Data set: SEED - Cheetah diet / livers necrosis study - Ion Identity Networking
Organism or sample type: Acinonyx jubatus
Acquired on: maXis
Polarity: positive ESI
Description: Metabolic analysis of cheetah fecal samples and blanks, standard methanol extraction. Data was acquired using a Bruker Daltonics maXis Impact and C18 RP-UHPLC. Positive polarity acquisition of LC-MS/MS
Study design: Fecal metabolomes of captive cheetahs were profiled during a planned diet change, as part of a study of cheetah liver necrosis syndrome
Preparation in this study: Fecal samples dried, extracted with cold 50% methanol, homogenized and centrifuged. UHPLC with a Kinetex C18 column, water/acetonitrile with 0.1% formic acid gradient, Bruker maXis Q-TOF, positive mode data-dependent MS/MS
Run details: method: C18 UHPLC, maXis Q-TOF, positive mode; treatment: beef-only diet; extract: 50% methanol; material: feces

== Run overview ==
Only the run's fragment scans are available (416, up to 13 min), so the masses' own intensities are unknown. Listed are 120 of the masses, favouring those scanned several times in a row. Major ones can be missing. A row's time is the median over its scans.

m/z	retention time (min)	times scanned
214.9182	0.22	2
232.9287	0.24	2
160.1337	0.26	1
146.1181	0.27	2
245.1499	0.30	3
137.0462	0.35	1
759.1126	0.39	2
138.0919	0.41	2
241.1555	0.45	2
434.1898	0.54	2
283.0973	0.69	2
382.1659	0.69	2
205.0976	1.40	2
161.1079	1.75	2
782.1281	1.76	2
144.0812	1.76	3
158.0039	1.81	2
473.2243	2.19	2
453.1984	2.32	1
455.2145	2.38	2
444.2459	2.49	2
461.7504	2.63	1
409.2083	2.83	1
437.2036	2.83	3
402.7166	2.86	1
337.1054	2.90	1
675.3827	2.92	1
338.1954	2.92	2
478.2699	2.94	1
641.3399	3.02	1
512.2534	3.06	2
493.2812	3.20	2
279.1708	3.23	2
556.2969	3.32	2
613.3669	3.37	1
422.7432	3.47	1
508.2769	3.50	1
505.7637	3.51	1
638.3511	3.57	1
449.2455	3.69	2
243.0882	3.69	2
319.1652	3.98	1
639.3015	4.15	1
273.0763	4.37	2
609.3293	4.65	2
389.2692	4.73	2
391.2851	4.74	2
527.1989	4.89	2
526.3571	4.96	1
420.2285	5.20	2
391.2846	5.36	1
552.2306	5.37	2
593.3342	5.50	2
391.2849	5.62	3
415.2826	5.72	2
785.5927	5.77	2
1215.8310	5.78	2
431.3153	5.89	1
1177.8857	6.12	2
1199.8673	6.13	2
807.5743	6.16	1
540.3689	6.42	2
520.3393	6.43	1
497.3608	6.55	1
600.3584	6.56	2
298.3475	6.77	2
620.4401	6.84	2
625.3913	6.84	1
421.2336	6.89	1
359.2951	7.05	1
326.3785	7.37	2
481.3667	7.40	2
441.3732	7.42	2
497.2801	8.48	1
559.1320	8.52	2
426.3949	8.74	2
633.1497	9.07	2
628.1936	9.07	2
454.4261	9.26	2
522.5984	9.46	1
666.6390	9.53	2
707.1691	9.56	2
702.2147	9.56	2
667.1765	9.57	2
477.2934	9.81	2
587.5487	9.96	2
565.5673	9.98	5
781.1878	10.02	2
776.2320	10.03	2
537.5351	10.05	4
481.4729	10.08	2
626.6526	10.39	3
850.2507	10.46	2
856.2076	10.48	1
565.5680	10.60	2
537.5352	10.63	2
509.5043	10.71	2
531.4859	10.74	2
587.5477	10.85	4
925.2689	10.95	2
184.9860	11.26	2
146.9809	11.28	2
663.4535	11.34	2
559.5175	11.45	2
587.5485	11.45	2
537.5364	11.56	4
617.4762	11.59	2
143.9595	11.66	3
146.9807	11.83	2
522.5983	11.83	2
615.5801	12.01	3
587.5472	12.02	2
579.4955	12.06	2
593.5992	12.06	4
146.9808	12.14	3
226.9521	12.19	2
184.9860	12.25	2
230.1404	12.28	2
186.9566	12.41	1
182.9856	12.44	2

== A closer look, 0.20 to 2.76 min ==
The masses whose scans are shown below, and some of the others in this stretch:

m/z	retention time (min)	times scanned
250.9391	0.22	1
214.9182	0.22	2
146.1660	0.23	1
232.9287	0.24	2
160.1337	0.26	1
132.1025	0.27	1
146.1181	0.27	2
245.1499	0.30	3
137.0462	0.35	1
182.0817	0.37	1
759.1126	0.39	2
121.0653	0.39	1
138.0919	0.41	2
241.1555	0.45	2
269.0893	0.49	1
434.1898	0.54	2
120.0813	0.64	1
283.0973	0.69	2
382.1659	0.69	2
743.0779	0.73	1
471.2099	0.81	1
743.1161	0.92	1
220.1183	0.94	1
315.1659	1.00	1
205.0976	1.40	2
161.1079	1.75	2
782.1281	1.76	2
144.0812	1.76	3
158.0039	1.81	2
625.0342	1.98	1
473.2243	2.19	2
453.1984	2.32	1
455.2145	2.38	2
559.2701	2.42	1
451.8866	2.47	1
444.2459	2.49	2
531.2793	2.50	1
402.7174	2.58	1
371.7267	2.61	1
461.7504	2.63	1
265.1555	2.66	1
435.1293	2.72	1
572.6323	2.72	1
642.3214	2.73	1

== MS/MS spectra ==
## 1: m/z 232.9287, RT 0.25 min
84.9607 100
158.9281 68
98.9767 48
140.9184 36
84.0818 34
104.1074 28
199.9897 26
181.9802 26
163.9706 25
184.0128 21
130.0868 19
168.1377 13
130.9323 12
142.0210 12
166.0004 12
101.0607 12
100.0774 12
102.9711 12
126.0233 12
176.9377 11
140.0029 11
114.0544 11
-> Reads as inorganic or metal-containing ion. This scan alone may not settle the call. Confidence 0.78.

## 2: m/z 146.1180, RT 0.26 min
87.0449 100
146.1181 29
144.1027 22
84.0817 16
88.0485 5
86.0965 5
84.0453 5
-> Tentatively Acetylcholine, CC(=O)OCC[N+](C)(C)C (C7H16NO2, [M]+). Confidence 0.57.
Chance of each structure for C7H16NO2 [M]+:
  Acetylcholine, CC(=O)OCC[N+](C)(C)C (0.57)
  Deoxycarnitine, C[N+](C)(C)CCCC(=O)O (0.09)
  something else (0.34)
Peak formulas, by exact mass:
  146.1181 C7H16NO2+ precursor
  87.0449 C4H7O2+
  86.0965 C5H12N+
  84.0817 C5H10N+
  84.0453 C4H6NO+

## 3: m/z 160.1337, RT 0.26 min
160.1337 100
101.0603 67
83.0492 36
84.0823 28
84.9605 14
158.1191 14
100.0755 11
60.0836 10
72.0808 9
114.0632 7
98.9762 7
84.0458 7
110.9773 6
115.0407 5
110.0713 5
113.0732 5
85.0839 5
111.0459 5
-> Ion formula C8H18NO2+; adduct and structure open. This scan alone may not settle the call. Confidence 0.98.
Peak formulas, by exact mass:
  160.1337 C8H18NO2+ precursor
  101.0603 C5H9O2+
  100.0755 C5H10NO+
  83.0492 C5H7O+
  72.0808 C4H10N+

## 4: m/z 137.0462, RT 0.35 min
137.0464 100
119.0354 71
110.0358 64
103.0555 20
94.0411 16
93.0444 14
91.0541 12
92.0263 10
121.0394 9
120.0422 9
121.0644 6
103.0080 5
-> [M+H]+ of C5H4N4O, probably Hypoxanthine, Oc1ncnc2nc[nH]c12. Confidence 0.80.
Chance of each structure for C5H4N4O [M+H]+:
  Hypoxanthine, Oc1ncnc2nc[nH]c12 (0.80)
  Allopurinol, Oc1ncnc2n[nH]cc12 (0.05)
  something else (0.15)
Peak formulas, by exact mass:
  137.0464 C5H5N4O+ precursor
  119.0354 C5H3N4+
  110.0358 C4H4N3O+
  94.0411 C4H4N3+

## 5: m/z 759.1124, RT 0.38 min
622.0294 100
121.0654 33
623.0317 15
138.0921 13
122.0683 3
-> Fragments with one fitting formula: 138.0921 C8H12NO+, 121.0654 C8H9O+. Formula: undetermined. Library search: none.

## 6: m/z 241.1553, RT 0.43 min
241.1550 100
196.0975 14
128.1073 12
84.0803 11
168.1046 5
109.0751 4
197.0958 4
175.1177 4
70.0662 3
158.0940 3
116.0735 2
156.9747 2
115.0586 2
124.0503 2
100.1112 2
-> Ion formula C12H21N2O3+; adduct and structure open. This scan alone may not settle the call. Confidence 0.97.
Peak formulas, by exact mass:
  241.1550 C12H21N2O3+ precursor
  196.0975 C10H14NO3+
  128.1073 C7H14NO+
  84.0803 C5H10N+
  70.0662 C4H8N+

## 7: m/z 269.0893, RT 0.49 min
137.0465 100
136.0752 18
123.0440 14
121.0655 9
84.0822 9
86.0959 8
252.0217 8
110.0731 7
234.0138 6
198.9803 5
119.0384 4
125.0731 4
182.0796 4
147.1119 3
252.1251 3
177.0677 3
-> [M+H]+ of C10H12N4O5, probably Inosine, O=c1nc[nH]c2c1ncn2C1OC(CO)C(O)C1O. This scan alone may not settle the call. Confidence 0.74.
Chance of each structure for C10H12N4O5 [M+H]+:
  Inosine, O=c1nc[nH]c2c1ncn2C1OC(CO)C(O)C1O (0.74)
  Allopurinol riboside, OCC1OC(n2ncc3c(O)ncnc32)C(O)C1O (0.03)
  something else (0.23)
Peak formulas, by exact mass:
  137.0465 C5H5N4O+
  123.0440 C7H7O2+
  121.0655 C8H9O+

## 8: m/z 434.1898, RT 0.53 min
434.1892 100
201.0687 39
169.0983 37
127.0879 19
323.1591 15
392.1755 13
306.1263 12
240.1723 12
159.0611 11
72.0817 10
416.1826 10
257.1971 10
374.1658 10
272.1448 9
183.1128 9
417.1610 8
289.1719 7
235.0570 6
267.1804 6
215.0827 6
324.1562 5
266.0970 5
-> Ion C17H32N5O4S2+, likely [M+H]+ of C17H31N5O4S2; structure open. Confidence 0.84.
Peak formulas, by exact mass:
  434.1892 C17H32N5O4S2+ precursor
  324.1562 C16H26N3S2+
  323.1591 C12H27N4O2S2+
  266.0970 C12H16N3O2S+
  257.1971 C12H25N4O2+
  240.1723 C12H22N3O2+
  235.0570 C8H15N2O2S2+
  201.0687 C6H11N5OS+•
  183.1128 C9H15N2O2+
  169.0983 C8H13N2O2+
  127.0879 C6H11N2O+
  72.0817 C4H10N+

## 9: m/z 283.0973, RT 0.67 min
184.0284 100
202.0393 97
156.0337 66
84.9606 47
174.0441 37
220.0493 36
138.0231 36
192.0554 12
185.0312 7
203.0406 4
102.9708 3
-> Reads as calcium adduct ion (CaC11H19N2O4+). Confidence 0.78.

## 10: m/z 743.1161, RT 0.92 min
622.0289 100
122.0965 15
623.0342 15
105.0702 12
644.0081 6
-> Fragments with one fitting formula: 122.0965 C8H12N+, 105.0702 C8H9+. Formula: undetermined. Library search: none.

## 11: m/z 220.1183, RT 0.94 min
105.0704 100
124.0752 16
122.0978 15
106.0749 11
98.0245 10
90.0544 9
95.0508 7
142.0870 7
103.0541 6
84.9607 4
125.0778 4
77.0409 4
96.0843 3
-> [M+H]+ of C9H17NO5, probably pantothenic acid, CC(C)(CO)C(O)C(=O)NCCC(=O)O. Confidence 0.78.
Chance of each structure for C9H17NO5 [M+H]+:
  pantothenic acid, CC(C)(CO)C(O)C(=O)NCCC(=O)O (0.78)
  something else (0.22)
Peak formulas, by exact mass:
  142.0870 C7H12NO2+
  124.0752 C7H10NO+
  122.0978 C8H12N+
  105.0704 C8H9+
  103.0541 C8H7+
  98.0245 C4H4NO2+
  90.0544 C3H8NO2+

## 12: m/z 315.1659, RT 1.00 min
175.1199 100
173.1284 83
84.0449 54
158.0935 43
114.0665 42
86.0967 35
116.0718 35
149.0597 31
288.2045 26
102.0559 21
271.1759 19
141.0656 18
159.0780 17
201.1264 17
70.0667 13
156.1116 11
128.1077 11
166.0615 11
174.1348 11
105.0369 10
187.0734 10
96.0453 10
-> Precursor loses CO2 to 271.1759. Tentative formulas, best first: C13H23N4O5+, score 0.61. If right, neutral C13H22N4O5, [M+H]+. Assuming C13H23N4O5+: assigned ions: 271.1759 C12H23N4O3+, 175.1199 C6H15N4O2+, 173.1284 C8H17N2O2+, 166.0615 C7H8N3O2+, 159.0780 C6H11N2O3+, 158.0935 C6H12N3O2+, 149.0597 C9H9O2+, 141.0656 C6H9N2O2+, 128.1077 C7H14NO+, 116.0718 C5H10NO2+, 114.0665 C4H8N3O+, 102.0559 C4H8NO2+, 96.0453 C5H6NO+, 86.0967 C5H12N+, 84.0449 C4H6NO+. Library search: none.

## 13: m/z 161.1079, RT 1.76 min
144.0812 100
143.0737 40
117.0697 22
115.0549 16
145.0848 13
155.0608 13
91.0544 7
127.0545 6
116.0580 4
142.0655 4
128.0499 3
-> [M+H]+ of C10H12N2, probably Tryptamine, NCCc1c[nH]c2ccccc12. Confidence 0.83.
Chance of each structure for C10H12N2 [M+H]+:
  Tryptamine, NCCc1c[nH]c2ccccc12 (0.83)
  something else (0.17)
Peak formulas, by exact mass:
  144.0812 C10H10N+
  143.0737 C10H9N+•
  117.0697 C9H9+
  115.0549 C9H7+
  91.0544 C7H7+

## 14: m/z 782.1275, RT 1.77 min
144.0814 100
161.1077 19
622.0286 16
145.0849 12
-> Fragments with one fitting formula: 161.1077 C10H13N2+, 144.0814 C10H10N+. Formula: undetermined. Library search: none.

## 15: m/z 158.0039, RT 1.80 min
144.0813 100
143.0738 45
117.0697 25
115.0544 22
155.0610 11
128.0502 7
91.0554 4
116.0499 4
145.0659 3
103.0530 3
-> Formula: undetermined. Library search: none.

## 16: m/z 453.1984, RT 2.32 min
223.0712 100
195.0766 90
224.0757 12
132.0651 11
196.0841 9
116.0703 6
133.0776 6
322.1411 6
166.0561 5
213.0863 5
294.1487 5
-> Tentative composition C20H29N4O8+. Confidence 0.66.
Peak formulas, by exact mass:
  322.1411 C15H20N3O5+
  223.0712 C10H11N2O4+
  195.0766 C9H11N2O3+
  132.0651 C5H10NO3+
  116.0703 C5H10NO2+

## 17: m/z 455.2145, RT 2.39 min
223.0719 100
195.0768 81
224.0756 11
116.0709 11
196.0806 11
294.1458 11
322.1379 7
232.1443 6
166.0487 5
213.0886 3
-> Tentative composition C20H31N4O8+. This spectrum alone may not be enough to confirm it. Confidence 0.67.
Peak formulas, by exact mass:
  294.1458 C14H20N3O4+
  232.1443 C13H18N3O+
  223.0719 C10H11N2O4+
  195.0768 C9H11N2O3+
  116.0709 C5H10NO2+

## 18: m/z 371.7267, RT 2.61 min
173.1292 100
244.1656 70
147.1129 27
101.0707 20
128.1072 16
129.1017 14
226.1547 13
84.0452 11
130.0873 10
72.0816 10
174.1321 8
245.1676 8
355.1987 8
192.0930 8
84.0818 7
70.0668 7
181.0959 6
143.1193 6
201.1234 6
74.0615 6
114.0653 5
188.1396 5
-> Fragments with one fitting formula: 147.1129 C6H15N2O2+, 143.1193 C7H15N2O+, 130.0873 C6H12NO2+, 101.0707 C4H9N2O+, 84.0818 C5H10N+, 84.0452 C4H6NO+, 72.0816 C4H10N+. Formula: undetermined. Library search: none.

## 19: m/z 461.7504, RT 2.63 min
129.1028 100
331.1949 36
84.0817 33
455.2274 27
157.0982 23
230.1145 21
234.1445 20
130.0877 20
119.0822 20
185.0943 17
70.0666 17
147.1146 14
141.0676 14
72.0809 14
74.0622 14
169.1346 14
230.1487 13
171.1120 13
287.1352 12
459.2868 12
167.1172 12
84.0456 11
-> Fragments with one fitting formula: 169.1346 C9H17N2O+, 129.1028 C6H13N2O+, 84.0817 C5H10N+, 84.0456 C4H6NO+, 72.0809 C4H10N+. Formula: undetermined. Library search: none.

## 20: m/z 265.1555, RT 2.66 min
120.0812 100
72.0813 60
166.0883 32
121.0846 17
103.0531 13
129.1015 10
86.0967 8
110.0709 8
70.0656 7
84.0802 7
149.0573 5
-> Ion C14H21N2O3+, likely [M+H]+ of C14H20N2O3; structure open. Confidence 0.98. Likely class: Carboxylic acids and derivatives.
Chance of each structure for C14H20N2O3 [M+H]+:
  Valylphenylalanine, CC(C)C(N)C(=O)NC(Cc1ccccc1)C(=O)O (0.10)
  something else (0.90)
Peak formulas, by exact mass:
  120.0812 C8H10N+
  86.0967 C5H12N+
  84.0802 C5H10N+
  72.0813 C4H10N+
  70.0656 C4H8N+

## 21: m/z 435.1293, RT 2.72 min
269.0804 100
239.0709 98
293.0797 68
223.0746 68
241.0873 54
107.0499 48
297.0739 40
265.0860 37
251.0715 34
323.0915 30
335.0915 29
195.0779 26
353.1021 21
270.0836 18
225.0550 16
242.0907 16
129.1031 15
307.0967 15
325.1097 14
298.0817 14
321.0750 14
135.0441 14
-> Fragments with one fitting formula: 129.1031 C6H13N2O+, 107.0499 C7H7O+. Formula: undetermined. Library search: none.

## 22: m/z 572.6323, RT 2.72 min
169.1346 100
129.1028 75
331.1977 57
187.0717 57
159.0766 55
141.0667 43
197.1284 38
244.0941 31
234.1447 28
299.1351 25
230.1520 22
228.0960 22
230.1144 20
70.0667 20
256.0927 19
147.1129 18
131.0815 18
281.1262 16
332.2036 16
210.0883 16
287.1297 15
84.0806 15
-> Fragments with one fitting formula: 169.1346 C9H17N2O+, 159.0766 C6H11N2O3+, 147.1129 C6H15N2O2+, 131.0815 C5H11N2O2+, 129.1028 C6H13N2O+, 84.0806 C5H10N+. Formula: undetermined. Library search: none.

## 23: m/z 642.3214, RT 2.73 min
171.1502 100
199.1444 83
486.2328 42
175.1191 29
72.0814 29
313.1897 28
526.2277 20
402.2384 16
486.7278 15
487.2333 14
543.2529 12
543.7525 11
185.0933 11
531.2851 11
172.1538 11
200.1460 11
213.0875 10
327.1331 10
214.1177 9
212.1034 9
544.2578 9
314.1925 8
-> Fragments with one fitting formula: 171.1502 C9H19N2O+, 72.0814 C4H10N+. Formula: undetermined. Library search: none.

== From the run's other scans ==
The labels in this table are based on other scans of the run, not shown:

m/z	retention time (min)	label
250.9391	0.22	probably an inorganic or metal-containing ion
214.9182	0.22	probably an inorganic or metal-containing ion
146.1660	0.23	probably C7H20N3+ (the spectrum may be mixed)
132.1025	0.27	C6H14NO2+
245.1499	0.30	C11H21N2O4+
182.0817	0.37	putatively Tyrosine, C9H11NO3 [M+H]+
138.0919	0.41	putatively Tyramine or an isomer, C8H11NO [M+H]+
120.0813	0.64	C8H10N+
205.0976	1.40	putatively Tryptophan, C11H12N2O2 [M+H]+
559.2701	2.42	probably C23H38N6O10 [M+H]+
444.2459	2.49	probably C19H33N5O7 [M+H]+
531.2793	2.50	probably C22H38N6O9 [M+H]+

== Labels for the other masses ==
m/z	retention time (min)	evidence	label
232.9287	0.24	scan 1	probably an inorganic or metal-containing ion
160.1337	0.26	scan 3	probably C8H18NO2+
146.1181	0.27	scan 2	tentatively Acetylcholine, C7H16NO2 [M]+
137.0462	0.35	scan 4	likely Hypoxanthine, C5H4N4O [M+H]+
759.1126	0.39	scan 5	unknown
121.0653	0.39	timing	probably [M+H-NH3]+ of the molecule that gives 138.0919 (putatively Tyramine or an isomer)
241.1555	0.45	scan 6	probably C12H21N2O3+
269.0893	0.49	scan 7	likely Inosine, C10H12N4O5 [M+H]+
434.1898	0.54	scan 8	probably C17H31N5O4S2 [M+H]+
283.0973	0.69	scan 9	probably a calcium adduct ion
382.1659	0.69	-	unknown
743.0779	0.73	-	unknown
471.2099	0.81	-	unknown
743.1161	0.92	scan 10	unknown
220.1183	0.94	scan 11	likely pantothenic acid, C9H17NO5 [M+H]+
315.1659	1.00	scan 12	unknown
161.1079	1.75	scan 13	likely Tryptamine, C10H12N2 [M+H]+
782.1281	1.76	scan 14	unknown
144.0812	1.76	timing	probably [M+H-NH3]+ of the molecule that gives 161.1079 (likely Tryptamine)
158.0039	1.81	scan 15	unknown
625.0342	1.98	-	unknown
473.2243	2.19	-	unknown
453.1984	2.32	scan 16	tentatively C20H29N4O8+
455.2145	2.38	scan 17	tentatively C20H31N4O8+
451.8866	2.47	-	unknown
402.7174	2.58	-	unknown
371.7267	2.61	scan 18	unknown
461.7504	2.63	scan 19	unknown
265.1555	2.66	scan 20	probably C14H20N2O3 [M+H]+
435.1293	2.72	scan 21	unknown
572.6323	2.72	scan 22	unknown
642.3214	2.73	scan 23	unknown

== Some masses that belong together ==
- At 0.41 min, 2 masses probably come from one molecule, putatively Tyramine or an isomer (C8H11NO): 138.0919 [M+H]+ and 121.0653 [M+H-NH3]+.
- At 1.75 min, 2 masses probably come from one molecule, likely Tryptamine (C10H12N2): 161.1079 [M+H]+ and 144.0812 [M+H-NH3]+.